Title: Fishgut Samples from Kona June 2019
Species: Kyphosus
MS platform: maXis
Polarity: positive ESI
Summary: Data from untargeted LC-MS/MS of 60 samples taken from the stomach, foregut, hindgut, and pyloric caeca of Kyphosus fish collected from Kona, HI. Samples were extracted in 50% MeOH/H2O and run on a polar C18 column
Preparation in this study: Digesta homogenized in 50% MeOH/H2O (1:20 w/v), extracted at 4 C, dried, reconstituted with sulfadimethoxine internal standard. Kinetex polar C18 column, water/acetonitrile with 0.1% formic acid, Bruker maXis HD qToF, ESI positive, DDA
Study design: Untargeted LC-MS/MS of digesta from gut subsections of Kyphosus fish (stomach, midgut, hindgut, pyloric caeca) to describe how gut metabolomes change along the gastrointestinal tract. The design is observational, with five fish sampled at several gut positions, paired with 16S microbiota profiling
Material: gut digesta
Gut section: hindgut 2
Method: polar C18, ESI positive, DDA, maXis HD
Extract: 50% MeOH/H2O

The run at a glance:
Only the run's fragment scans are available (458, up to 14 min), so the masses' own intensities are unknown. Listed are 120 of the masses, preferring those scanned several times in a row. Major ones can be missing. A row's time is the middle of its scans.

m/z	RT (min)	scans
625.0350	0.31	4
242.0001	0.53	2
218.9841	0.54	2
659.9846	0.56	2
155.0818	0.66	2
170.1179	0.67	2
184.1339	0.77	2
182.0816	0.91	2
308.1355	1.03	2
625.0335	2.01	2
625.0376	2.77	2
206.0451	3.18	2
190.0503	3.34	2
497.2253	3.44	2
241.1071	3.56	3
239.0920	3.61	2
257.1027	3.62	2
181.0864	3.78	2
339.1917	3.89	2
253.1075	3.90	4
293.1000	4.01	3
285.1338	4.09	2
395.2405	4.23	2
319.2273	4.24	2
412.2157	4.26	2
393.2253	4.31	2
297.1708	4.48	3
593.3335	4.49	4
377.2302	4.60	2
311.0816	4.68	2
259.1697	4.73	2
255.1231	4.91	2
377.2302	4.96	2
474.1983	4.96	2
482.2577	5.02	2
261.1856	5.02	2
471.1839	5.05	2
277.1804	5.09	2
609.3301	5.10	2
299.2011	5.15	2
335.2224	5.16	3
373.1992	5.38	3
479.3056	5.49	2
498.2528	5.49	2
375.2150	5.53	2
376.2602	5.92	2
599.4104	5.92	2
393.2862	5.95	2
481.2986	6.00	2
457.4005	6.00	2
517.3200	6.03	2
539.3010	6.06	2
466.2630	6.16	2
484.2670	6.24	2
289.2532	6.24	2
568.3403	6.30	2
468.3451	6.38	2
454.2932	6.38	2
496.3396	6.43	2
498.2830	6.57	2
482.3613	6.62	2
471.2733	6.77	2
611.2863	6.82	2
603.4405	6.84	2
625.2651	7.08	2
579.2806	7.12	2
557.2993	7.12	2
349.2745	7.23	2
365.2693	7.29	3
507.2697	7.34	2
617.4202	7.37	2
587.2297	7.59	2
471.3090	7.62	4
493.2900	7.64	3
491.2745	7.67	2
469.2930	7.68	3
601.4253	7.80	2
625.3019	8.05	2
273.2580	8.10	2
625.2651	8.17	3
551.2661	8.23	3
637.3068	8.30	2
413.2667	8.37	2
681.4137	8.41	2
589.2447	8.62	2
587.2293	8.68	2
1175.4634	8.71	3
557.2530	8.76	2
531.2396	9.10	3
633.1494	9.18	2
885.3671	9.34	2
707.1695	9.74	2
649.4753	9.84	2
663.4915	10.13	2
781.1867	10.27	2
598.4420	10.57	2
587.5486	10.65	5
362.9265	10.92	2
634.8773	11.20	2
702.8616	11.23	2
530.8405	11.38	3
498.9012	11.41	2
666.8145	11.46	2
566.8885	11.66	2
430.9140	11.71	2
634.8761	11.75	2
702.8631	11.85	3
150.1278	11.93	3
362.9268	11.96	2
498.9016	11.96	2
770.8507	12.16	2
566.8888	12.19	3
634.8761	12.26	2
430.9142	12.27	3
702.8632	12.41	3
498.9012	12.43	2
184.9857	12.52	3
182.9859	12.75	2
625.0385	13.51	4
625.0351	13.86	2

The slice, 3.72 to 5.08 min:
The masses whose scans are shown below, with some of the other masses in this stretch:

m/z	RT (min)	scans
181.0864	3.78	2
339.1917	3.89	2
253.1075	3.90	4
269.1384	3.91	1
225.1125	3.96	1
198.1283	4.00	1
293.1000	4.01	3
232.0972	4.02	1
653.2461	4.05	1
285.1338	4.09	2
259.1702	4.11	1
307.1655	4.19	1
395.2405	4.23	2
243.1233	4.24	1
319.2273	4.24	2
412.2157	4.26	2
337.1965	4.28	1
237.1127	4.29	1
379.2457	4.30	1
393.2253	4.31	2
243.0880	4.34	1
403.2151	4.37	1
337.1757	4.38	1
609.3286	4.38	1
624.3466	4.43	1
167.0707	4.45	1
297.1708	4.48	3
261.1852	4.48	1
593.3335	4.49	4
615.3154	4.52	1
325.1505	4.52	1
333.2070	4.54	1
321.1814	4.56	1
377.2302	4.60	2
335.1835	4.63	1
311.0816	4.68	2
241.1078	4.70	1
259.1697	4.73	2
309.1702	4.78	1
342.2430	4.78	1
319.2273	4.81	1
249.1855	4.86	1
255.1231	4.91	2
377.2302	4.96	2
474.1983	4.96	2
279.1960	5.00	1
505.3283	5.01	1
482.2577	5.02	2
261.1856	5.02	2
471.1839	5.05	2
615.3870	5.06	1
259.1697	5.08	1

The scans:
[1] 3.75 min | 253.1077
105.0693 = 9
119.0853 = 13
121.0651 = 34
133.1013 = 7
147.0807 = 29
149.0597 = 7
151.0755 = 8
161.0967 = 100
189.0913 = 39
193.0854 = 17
Likely formula C13H16O5 ([M+H]+, ion C13H17O5+). (p = 0.90).
Annotated peaks:
105.0693 = C8H9+ (C5H8O5 lost)
119.0853 = C9H11+ (C4H6O5 lost)
121.0651 = C8H9O+ (C5H8O4 lost)
133.1013 = C10H13+ (C3H4O5 lost)
147.0807 = C10H11O+ (C3H6O4 lost)
149.0597 = C9H9O2+ (C4H8O3 lost)
151.0755 = C9H11O2+ (C4H6O3 lost)
161.0967 = C11H13O+ (C2H4O4 lost)
189.0913 = C12H13O2+ (CH2O2 + H2O lost)
193.0854 = C11H13O3+ (C2H4O2 lost)

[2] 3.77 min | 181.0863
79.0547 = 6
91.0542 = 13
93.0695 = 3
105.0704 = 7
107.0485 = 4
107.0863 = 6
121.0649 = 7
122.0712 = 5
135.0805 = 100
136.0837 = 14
Likely formula C10H12O3 ([M+H]+, ion C10H13O3+). (p = 0.98).
Annotated peaks:
79.0547 = C6H7+ (C4H6O3 lost)
91.0542 = C7H7+ (C3H6O3 lost)
105.0704 = C8H9+ (C2H4O3 lost)
107.0485 = C7H7O+ (C3H6O2 lost)
107.0863 = C8H11+ (C2H2O3 lost)
121.0649 = C8H9O+ (C2H4O2 lost)
135.0805 = C9H11O+ (CH2O2 lost)
Structure candidates for C10H12O3 [M+H]+, most likely first:
2-(4-hydroxy-3,5-dimethylphenyl)acetic acid, Cc1cc(CC(=O)O)cc(C)c1O 5%
2-hydroxy-1-(4-hydroxy-3,5-dimethylphenyl)ethanone, Cc1cc(C(=O)CO)cc(C)c1O 4%
2-hydroxy-1-(4-hydroxy-2,5-dimethylphenyl)ethanone, Cc1cc(C(=O)CO)c(C)cc1O 4%
2-(4-hydroxy-2,3-dimethylphenyl)acetic acid, Cc1c(O)ccc(CC(=O)O)c1C 3%
none of these 84%

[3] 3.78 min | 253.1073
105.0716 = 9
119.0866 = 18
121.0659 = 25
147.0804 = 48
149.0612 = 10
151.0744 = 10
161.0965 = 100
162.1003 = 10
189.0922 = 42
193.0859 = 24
Likely formula C13H16O5 ([M+H]+, ion C13H17O5+). (p = 0.91).
Annotated peaks:
119.0866 = C9H11+ (C4H6O5 lost)
121.0659 = C8H9O+ (C5H8O4 lost)
147.0804 = C10H11O+ (C3H6O4 lost)
161.0965 = C11H13O+ (C2H4O4 lost)
189.0922 = C12H13O2+ (CH2O2 + H2O lost)
193.0859 = C11H13O3+ (C2H4O2 lost)

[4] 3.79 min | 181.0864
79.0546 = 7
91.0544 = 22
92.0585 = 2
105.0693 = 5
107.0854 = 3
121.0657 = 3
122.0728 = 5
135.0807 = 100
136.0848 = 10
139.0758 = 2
Likely formula C10H12O3 ([M+H]+, ion C10H13O3+). (p = 0.99).
Annotated peaks:
79.0546 = C6H7+ (C4H6O3 lost)
91.0544 = C7H7+ (C3H6O3 lost)
105.0693 = C8H9+ (C2H4O3 lost)
135.0807 = C9H11O+ (CH2O2 lost)

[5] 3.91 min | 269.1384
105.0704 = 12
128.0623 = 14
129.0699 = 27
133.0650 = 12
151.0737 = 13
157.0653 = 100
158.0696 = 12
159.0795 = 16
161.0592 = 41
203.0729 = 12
Best ion formula, uncertain: C14H21O5+. (p = 0.63).
Annotated peaks:
105.0704 = C8H9+ (C6H12O5 lost)
128.0623 = C10H8+•
129.0699 = C10H9+
133.0650 = C9H9O+ (C5H12O4 lost)
157.0653 = C11H9O+

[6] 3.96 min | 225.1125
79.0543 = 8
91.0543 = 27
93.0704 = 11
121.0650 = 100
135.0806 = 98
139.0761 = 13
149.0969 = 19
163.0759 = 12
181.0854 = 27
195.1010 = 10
Likely formula C12H16O4 ([M+H]+, ion C12H17O4+). (p = 0.87).
Annotated peaks:
79.0543 = C6H7+ (C6H10O4 lost)
91.0543 = C7H7+ (C5H10O4 lost)
93.0704 = C7H9+ (C5H8O4 lost)
121.0650 = C8H9O+ (C4H8O3 lost)
135.0806 = C9H11O+ (C3H6O3 lost)
139.0761 = C8H11O2+ (C4H6O2 lost)
149.0969 = C10H13O+ (C2H4O3 lost)
163.0759 = C10H11O2+ (C2H6O2 lost)
181.0854 = C10H13O3+ (C2H4O lost)
195.1010 = C11H15O3+ (CH2O lost)

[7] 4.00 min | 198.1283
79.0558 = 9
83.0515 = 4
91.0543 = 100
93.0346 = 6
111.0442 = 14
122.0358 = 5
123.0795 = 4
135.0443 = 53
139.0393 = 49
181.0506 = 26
Best ion formula, uncertain: C14H16N+. Much of the strong signal is not assigned to this ion.

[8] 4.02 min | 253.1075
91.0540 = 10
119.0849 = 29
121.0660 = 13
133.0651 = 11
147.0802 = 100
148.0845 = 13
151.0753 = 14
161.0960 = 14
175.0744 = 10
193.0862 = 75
Likely formula C13H16O5 ([M+H]+, ion C13H17O5+). (p = 0.89).
Annotated peaks:
91.0540 = C7H7+ (C6H10O5 lost)
119.0849 = C9H11+ (C4H6O5 lost)
133.0651 = C9H9O+ (C4H8O4 lost)
147.0802 = C10H11O+ (C3H6O4 lost)
151.0753 = C9H11O2+ (C4H6O3 lost)
161.0960 = C11H13O+ (C2H4O4 lost)
193.0862 = C11H13O3+ (C2H4O2 lost)

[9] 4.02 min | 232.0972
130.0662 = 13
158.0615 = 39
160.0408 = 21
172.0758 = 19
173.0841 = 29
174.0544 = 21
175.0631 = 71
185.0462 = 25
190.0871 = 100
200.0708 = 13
The ion is C13H14NO3+. (p = 0.98).
Annotated peaks:
130.0662 = C9H8N+ (C4H6O3 lost)
172.0758 = C11H10NO+ (C2H4O2 lost)
173.0841 = C11H11NO+•
174.0544 = C10H8NO2+ (C3H6O lost)
175.0631 = C10H9NO2+•
190.0871 = C11H12NO2+ (C2H2O lost)
200.0708 = C12H10NO2+ (CH4O lost)

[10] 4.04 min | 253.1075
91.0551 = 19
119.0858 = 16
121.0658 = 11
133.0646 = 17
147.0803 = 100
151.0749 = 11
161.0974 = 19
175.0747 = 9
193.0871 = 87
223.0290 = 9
Likely formula C13H16O5 ([M+H]+, ion C13H17O5+). (p = 0.92).
Annotated peaks:
91.0551 = C7H7+ (C6H10O5 lost)
119.0858 = C9H11+ (C4H6O5 lost)
121.0658 = C8H9O+ (C5H8O4 lost)
133.0646 = C9H9O+ (C4H8O4 lost)
147.0803 = C10H11O+ (C3H6O4 lost)
151.0749 = C9H11O2+ (C4H6O3 lost)
161.0974 = C11H13O+ (C2H4O4 lost)
193.0871 = C11H13O3+ (C2H4O2 lost)

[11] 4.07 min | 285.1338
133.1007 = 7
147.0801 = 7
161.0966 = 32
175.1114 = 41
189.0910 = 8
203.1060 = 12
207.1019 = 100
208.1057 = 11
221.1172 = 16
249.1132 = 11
Likely formula C14H20O6 ([M+H]+, ion C14H21O6+). (p = 0.96).
Annotated peaks:
133.1007 = C10H13+ (C4H8O6 lost)
147.0801 = C10H11O+ (C4H10O5 lost)
161.0966 = C11H13O+ (C3H8O5 lost)
175.1114 = C12H15O+ (C2H6O5 lost)
189.0910 = C12H13O2+
207.1019 = C12H15O3+ (C2H6O3 lost)
221.1172 = C13H17O3+ (CH2O2 + H2O lost)
249.1132 = C14H17O4+ (2 H2O lost)

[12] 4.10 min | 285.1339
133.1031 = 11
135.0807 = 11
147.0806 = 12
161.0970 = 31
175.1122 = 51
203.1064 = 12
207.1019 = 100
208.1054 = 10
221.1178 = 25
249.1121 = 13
Likely formula C14H20O6 ([M+H]+, ion C14H21O6+). (p = 0.95).
Annotated peaks:
135.0807 = C9H11O+ (C5H10O5 lost)
147.0806 = C10H11O+ (C4H10O5 lost)
161.0970 = C11H13O+ (C3H8O5 lost)
175.1122 = C12H15O+ (C2H6O5 lost)
203.1064 = C13H15O2+
207.1019 = C12H15O3+ (C2H6O3 lost)
221.1178 = C13H17O3+ (CH2O2 + H2O lost)
249.1121 = C14H17O4+ (2 H2O lost)

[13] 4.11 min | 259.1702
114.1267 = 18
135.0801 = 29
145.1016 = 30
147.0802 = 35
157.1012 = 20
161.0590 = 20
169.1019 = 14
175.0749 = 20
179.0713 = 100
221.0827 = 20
Low-mass fragments fit 169.1019 C13H13+, 157.1012 C12H13+, 145.1016 C11H13+.

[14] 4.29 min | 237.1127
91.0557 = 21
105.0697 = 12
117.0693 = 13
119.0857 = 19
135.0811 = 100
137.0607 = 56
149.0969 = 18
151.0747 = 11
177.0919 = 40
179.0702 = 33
Likely formula C13H16O4 ([M+H]+, ion C13H17O4+). (p = 0.92).
Annotated peaks:
105.0697 = C8H9+ (C5H8O4 lost)
117.0693 = C9H9+ (C4H8O4 lost)
119.0857 = C9H11+ (C4H6O4 lost)
135.0811 = C9H11O+ (C4H6O3 lost)
137.0607 = C8H9O2+ (C5H8O2 lost)
149.0969 = C10H13O+ (C3H4O3 lost)
151.0747 = C9H11O2+ (C4H6O2 lost)
177.0919 = C11H13O2+ (C2H4O2 lost)
179.0702 = C10H11O3+ (C3H6O lost)
Structure candidates for C13H16O4 [M+H]+, most likely first:
CC(=O)C=CC=CC1=C(CC(C)O)C(=O)OC1 7%
[1-(4-methoxyphenyl)-3-oxobutyl] acetate, COc1ccc(C(CC(C)=O)OC(C)=O)cc1 3%
none of these 90%

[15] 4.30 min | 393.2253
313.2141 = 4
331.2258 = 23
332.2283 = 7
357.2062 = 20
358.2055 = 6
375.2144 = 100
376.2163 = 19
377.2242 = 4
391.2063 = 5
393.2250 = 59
Likely formula C20H34O6 ([M+Na]+, ion C20H34NaO6+). (p = 0.96).
Annotated peaks:
313.2141 = C19H30NaO2+ (CH4O4 lost)
331.2258 = C19H32NaO3+ (CH2O3 lost)
375.2144 = C20H32NaO5+ (H2O lost)
393.2250 = C20H34NaO6+ precursor

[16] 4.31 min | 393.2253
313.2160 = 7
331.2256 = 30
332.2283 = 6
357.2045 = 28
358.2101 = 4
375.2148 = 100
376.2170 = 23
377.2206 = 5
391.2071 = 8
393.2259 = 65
Likely formula C20H34O6 ([M+Na]+, ion C20H34NaO6+). (p = 0.95).
Annotated peaks:
331.2256 = C19H32NaO3+ (CH2O3 lost)
375.2148 = C20H32NaO5+ (H2O lost)
393.2259 = C20H34NaO6+ precursor

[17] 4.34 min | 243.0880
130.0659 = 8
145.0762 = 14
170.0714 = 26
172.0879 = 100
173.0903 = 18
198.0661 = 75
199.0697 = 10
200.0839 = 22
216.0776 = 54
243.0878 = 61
C12H10N4O2, seen as [M+H]+. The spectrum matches lumichrome, Cc1cc2nc3nc(O)nc(O)c3nc2cc1C (MSI level 2). Compound class: Organoheterocyclic compounds / Pteridines and derivatives.
Annotated peaks:
130.0659 = C9H8N+ (C3H3N3O2 lost)
145.0762 = C9H9N2+ (C3H2N2O2 lost)
170.0714 = C10H8N3+ (C2H3NO2 lost)
172.0879 = C10H10N3+ (C2HNO2 lost)
198.0661 = C11H8N3O+ (CH3NO lost)
216.0776 = C11H10N3O2+ (HCN lost)
243.0878 = C12H11N4O2+ precursor

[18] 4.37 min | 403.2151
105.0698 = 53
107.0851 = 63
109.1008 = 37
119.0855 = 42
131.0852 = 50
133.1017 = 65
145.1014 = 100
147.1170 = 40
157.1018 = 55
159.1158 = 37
Low-mass fragments fit 157.1018 C12H13+, 147.1170 C11H15+, 145.1014 C11H13+, 133.1017 C10H13+, 131.0852 C10H11+, 119.0855 C9H11+, 109.1008 C8H13+, 107.0851 C8H11+, 105.0698 C8H9+.

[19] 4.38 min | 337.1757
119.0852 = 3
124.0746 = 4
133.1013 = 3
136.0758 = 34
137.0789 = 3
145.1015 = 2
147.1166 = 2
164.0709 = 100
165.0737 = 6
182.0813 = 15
Best ion formula, uncertain: C17H25N2O5+. (p = 0.54).
Annotated peaks:
136.0758 = C8H10NO+
164.0709 = C9H10NO2+ (C8H15NO3 lost)
182.0813 = C9H12NO3+ (C8H13NO2 lost)

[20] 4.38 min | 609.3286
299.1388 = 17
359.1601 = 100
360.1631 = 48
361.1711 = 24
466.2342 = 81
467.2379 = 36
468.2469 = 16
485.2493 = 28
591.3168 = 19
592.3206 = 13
Likely formula C33H44N4O7 ([M+H]+, ion C33H45N4O7+). (p = 0.96). Class: Tetrapyrroles and derivatives.
Annotated peaks:
299.1388 = C17H19N2O3+
359.1601 = C19H23N2O5+
361.1711 = C14H25N4O7+
466.2342 = C26H32N3O5+ (C7H13NO2 lost)
591.3168 = C33H43N4O6+ (H2O lost)

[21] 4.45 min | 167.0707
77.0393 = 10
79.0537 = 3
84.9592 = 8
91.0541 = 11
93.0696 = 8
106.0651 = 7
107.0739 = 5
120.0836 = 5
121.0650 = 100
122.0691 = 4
Likely formula C9H10O3 ([M+H]+, ion C9H11O3+). (p = 0.93).
Annotated peaks:
77.0393 = C6H5+ (C3H6O3 lost)
91.0541 = C7H7+ (C2H4O3 lost)
93.0696 = C7H9+ (C2H2O3 lost)
121.0650 = C8H9O+ (CH2O2 lost)
Structure candidates for C9H10O3 [M+H]+, most likely first:
3-Methoxyphenylacetic acid, COc1cccc(CC(=O)O)c1 6%
2-(4-hydroxyphenyl)propionic acid, CC(C(=O)O)c1ccc(O)cc1 6%
none of these 88%

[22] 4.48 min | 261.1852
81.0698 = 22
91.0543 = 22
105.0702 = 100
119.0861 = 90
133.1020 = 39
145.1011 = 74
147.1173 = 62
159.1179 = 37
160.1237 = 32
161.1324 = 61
The ion is C17H25O2+. (p = 0.99).
Annotated peaks:
81.0698 = C6H9+ (C11H16O2 lost)
91.0543 = C7H7+ (C10H18O2 lost)
105.0702 = C8H9+ (C9H16O2 lost)
119.0861 = C9H11+ (C8H14O2 lost)
133.1020 = C10H13+ (C7H12O2 lost)
145.1011 = C11H13+ (C6H12O2 lost)
147.1173 = C11H15+ (C6H10O2 lost)
159.1179 = C12H15+ (C5H10O2 lost)
161.1324 = C12H17+ (C5H8O2 lost)

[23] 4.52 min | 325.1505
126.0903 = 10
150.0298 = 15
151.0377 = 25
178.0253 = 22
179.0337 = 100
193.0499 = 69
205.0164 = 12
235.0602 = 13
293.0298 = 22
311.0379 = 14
Low-mass fragments fit 150.0298 C6H4N3O2+.

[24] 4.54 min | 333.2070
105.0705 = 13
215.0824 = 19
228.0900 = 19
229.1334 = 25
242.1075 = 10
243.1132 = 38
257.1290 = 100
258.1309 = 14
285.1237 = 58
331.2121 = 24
Best ion formula, uncertain: C20H29O4+. Much of the strong signal is not assigned to this ion.

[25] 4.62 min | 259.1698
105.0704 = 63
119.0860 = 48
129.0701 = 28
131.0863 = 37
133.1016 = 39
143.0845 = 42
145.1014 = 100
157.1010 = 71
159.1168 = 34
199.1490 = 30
The ion is C17H23O2+. (p = 1.00).
Annotated peaks:
105.0704 = C8H9+ (C9H14O2 lost)
119.0860 = C9H11+ (C8H12O2 lost)
129.0701 = C10H9+ (C7H14O2 lost)
131.0863 = C10H11+ (C7H12O2 lost)
133.1016 = C10H13+ (C7H10O2 lost)
145.1014 = C11H13+ (C6H10O2 lost)
157.1010 = C12H13+ (C5H10O2 lost)
159.1168 = C12H15+ (C5H8O2 lost)
199.1490 = C15H19+ (C2H4O2 lost)

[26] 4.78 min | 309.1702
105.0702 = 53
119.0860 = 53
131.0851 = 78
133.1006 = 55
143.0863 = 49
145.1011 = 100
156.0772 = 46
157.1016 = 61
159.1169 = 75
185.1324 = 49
Likely formula C17H24O5 ([M+H]+, ion C17H25O5+). (p = 0.76).
Annotated peaks:
105.0702 = C8H9+
119.0860 = C9H11+ (C8H14O5 lost)
131.0851 = C10H11+ (C7H14O5 lost)
133.1006 = C10H13+ (C7H12O5 lost)
143.0863 = C11H11+ (C6H14O5 lost)
145.1011 = C11H13+ (C6H12O5 lost)
157.1016 = C12H13+ (C5H12O5 lost)
159.1169 = C12H15+ (C5H10O5 lost)
185.1324 = C14H17+ (C3H8O5 lost)
Structure candidates for C17H24O5 [M+H]+, most likely first:
CC12C(=O)OC3CC4C(O)CCCC4C4(CCC1(O)OC4)C32 8%
C=CCC1C(=O)OC2OC3(C)CCC4C(C)CCC1C24OO3 6%
none of these 86%

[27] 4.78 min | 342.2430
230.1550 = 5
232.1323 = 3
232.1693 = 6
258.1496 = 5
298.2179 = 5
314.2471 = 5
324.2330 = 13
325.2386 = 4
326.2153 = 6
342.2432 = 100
Likely formula C22H31NO2 ([M+H]+, ion C22H32NO2+).

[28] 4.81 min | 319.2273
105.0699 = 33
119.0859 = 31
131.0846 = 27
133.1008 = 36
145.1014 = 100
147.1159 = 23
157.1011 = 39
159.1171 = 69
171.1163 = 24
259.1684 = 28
Likely formula C20H30O3 ([M+H]+, ion C20H31O3+). (p = 0.80).
Annotated peaks:
105.0699 = C8H9+
119.0859 = C9H11+
133.1008 = C10H13+ (C10H18O3 lost)
145.1014 = C11H13+ (C9H18O3 lost)
157.1011 = C12H13+ (C8H18O3 lost)
159.1171 = C12H15+ (C8H16O3 lost)
171.1163 = C13H15+ (C7H16O3 lost)

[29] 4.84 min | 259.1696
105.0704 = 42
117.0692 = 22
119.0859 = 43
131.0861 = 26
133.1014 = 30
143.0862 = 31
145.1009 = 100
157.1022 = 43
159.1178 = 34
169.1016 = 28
The ion is C17H23O2+. (p = 1.00).
Annotated peaks:
105.0704 = C8H9+ (C9H14O2 lost)
117.0692 = C9H9+ (C8H14O2 lost)
119.0859 = C9H11+ (C8H12O2 lost)
131.0861 = C10H11+ (C7H12O2 lost)
133.1014 = C10H13+ (C7H10O2 lost)
143.0862 = C11H11+ (C6H12O2 lost)
145.1009 = C11H13+ (C6H10O2 lost)
157.1022 = C12H13+ (C5H10O2 lost)
159.1178 = C12H15+ (C5H8O2 lost)
169.1016 = C13H13+ (C4H10O2 lost)

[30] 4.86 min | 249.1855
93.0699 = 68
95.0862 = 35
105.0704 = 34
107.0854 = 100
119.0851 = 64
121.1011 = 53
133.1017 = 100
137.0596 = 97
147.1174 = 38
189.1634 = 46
The ion is C16H25O2+. (p = 1.00).
Annotated peaks:
93.0699 = C7H9+ (C9H16O2 lost)
95.0862 = C7H11+ (C9H14O2 lost)
105.0704 = C8H9+ (C8H16O2 lost)
107.0854 = C8H11+ (C8H14O2 lost)
119.0851 = C9H11+ (C7H14O2 lost)
121.1011 = C9H13+ (C7H12O2 lost)
133.1017 = C10H13+ (C6H12O2 lost)
137.0596 = C8H9O2+ (C8H16 lost)
147.1174 = C11H15+ (C5H10O2 lost)
189.1634 = C14H21+ (C2H4O2 lost)

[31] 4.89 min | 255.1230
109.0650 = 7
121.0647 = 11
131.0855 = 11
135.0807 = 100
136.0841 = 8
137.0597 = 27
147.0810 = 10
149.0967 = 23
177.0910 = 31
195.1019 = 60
Likely formula C13H18O5 ([M+H]+, ion C13H19O5+). (p = 0.92).
Annotated peaks:
109.0650 = C7H9O+ (C6H10O4 lost)
121.0647 = C8H9O+ (C5H10O4 lost)
131.0855 = C10H11+ (C3H8O5 lost)
135.0807 = C9H11O+ (C4H8O4 lost)
137.0597 = C8H9O2+ (C5H10O3 lost)
147.0810 = C10H11O+ (C3H8O4 lost)
149.0967 = C10H13O+ (C3H6O4 lost)
177.0910 = C11H13O2+ (C2H6O3 lost)
195.1019 = C11H15O3+ (C2H4O2 lost)
Structure candidates for C13H18O5 [M+H]+, most likely first:
3,4-dimethyl-5-carboxyethyl-2-furanbutanoic acid, Cc1c(CCCC(=O)O)oc(CCC(=O)O)c1C 26%
4-methyl-5-carboxyethyl-2-furanpentanoic acid, Cc1cc(CCCCC(=O)O)oc1CCC(=O)O 11%
CC1CCC2CC(=O)OC3OC4CCC1C23OO4 9%
CC12CCC3CCCC4CC(=O)OC(O1)C34OO2 5%
CC12OCCC3(CCCC4CC(=O)OCC43O1)O2 4%
none of these 45%

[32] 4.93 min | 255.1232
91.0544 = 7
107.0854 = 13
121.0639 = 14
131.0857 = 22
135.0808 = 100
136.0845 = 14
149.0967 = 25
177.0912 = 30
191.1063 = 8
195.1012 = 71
Likely formula C13H18O5 ([M+H]+, ion C13H19O5+). (p = 0.92).
Annotated peaks:
91.0544 = C7H7+ (C6H12O5 lost)
107.0854 = C8H11+ (C5H8O5 lost)
131.0857 = C10H11+ (C3H8O5 lost)
135.0808 = C9H11O+ (C4H8O4 lost)
149.0967 = C10H13O+ (C3H6O4 lost)
177.0912 = C11H13O2+ (C2H6O3 lost)
191.1063 = C12H15O2+ (CH2O2 + H2O lost)
195.1012 = C11H15O3+ (C2H4O2 lost)
Structure candidates for C13H18O5 [M+H]+, most likely first:
3,4-dimethyl-5-carboxyethyl-2-furanbutanoic acid, Cc1c(CCCC(=O)O)oc(CCC(=O)O)c1C 26%
4-methyl-5-carboxyethyl-2-furanpentanoic acid, Cc1cc(CCCCC(=O)O)oc1CCC(=O)O 11%
CC1CCC2CC(=O)OC3OC4CCC1C23OO4 9%
CC12CCC3CCCC4CC(=O)OC(O1)C34OO2 5%
CC12OCCC3(CCCC4CC(=O)OCC43O1)O2 4%
none of these 45%

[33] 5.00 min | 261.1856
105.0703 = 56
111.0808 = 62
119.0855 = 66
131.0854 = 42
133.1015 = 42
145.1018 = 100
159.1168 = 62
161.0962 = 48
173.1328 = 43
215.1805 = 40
The ion is C17H25O2+. (p = 0.99).
Annotated peaks:
105.0703 = C8H9+ (C9H16O2 lost)
111.0808 = C7H11O+ (C10H14O lost)
119.0855 = C9H11+ (C8H14O2 lost)
131.0854 = C10H11+ (C7H14O2 lost)
133.1015 = C10H13+ (C7H12O2 lost)
145.1018 = C11H13+ (C6H12O2 lost)
159.1168 = C12H15+ (C5H10O2 lost)
161.0962 = C11H13O+ (C6H12O lost)
173.1328 = C13H17+ (C4H8O2 lost)
215.1805 = C16H23+ (CH2O2 lost)

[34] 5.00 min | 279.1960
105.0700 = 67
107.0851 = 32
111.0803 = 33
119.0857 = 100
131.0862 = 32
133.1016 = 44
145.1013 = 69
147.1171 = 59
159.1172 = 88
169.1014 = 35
The ion is C17H27O3+. (p = 1.00).
Annotated peaks:
105.0700 = C8H9+ (C9H18O3 lost)
107.0851 = C8H11+ (C9H16O3 lost)
111.0803 = C7H11O+ (C10H16O2 lost)
119.0857 = C9H11+ (C8H16O3 lost)
131.0862 = C10H11+ (C7H16O3 lost)
133.1016 = C10H13+ (C7H14O3 lost)
145.1013 = C11H13+ (C6H14O3 lost)
147.1171 = C11H15+ (C6H12O3 lost)
159.1172 = C12H15+ (C5H12O3 lost)

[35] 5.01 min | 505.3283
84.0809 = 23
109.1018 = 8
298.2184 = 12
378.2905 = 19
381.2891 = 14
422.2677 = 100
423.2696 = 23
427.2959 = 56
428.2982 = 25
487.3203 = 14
Low-mass fragments fit 109.1018 C8H13+, 84.0809 C5H10N+. Commonly read as 84.0809 (lysine or pipecolate immonium), though other structures fit.

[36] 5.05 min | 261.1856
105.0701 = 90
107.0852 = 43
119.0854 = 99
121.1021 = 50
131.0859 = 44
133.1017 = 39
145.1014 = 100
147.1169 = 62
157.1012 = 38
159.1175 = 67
The ion is C17H25O2+. (p = 0.99).
Annotated peaks:
105.0701 = C8H9+ (C9H16O2 lost)
107.0852 = C8H11+ (C9H14O2 lost)
119.0854 = C9H11+ (C8H14O2 lost)
121.1021 = C9H13+ (C8H12O2 lost)
131.0859 = C10H11+ (C7H14O2 lost)
133.1017 = C10H13+ (C7H12O2 lost)
145.1014 = C11H13+ (C6H12O2 lost)
147.1169 = C11H15+ (C6H10O2 lost)
157.1012 = C12H13+ (C5H12O2 lost)
159.1175 = C12H15+ (C5H10O2 lost)

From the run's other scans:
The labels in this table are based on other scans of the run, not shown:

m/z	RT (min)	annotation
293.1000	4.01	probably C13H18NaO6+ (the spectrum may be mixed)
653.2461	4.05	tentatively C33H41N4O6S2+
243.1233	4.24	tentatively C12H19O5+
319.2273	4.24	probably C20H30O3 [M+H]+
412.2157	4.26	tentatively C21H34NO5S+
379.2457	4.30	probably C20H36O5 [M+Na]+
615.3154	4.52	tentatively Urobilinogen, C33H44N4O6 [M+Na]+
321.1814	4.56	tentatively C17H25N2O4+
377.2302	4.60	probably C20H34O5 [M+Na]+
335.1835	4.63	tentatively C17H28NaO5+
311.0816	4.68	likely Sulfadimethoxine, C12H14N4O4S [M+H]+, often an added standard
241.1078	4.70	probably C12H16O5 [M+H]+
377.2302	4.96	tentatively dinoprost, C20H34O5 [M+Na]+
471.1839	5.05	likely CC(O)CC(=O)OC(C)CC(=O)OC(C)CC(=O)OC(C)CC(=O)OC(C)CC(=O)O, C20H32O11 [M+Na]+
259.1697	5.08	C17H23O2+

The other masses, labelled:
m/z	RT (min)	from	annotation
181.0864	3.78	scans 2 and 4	probably C10H12O3 [M+H]+
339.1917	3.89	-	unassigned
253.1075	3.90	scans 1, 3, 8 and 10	probably C13H16O5 [M+H]+
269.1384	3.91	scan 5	tentatively C14H21O5+
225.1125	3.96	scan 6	probably C12H16O4 [M+H]+
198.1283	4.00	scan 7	tentatively C14H16N+ (the spectrum may be mixed)
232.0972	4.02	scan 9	C13H14NO3+
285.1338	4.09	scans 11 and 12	probably C14H20O6 [M+H]+
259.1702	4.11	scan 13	unassigned
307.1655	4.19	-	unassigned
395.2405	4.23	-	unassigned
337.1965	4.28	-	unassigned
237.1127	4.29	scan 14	probably C13H16O4 [M+H]+
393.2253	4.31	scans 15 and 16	probably C20H34O6 [M+Na]+
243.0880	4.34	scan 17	putatively lumichrome, C12H10N4O2 [M+H]+
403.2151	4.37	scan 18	unassigned
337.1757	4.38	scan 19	tentatively C17H25N2O5+
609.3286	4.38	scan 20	probably C33H44N4O7 [M+H]+
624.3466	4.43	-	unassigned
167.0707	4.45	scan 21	probably C9H10O3 [M+H]+
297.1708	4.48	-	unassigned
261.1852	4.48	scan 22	C17H25O2+
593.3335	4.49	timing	probably [M+H]+ of the molecule that gives 615.3154 (tentatively Urobilinogen)
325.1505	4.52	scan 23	unassigned
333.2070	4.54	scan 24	tentatively C20H29O4+ (the spectrum may be mixed)
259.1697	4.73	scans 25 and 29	C17H23O2+
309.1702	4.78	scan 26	probably C17H24O5 [M+H]+
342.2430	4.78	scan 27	probably C22H31NO2 [M+H]+
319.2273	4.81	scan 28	probably C20H30O3 [M+H]+
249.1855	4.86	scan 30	C16H25O2+
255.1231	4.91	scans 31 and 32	probably C13H18O5 [M+H]+
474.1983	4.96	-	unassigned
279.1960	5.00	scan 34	C17H27O3+
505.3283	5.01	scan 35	unassigned
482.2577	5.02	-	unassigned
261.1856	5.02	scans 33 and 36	C17H25O2+
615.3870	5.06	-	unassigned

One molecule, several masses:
- At 4.52 min, 2 masses probably come from one molecule, tentatively Urobilinogen (C33H44N4O6): 615.3154 [M+Na]+ and 593.3335 [M+H]+.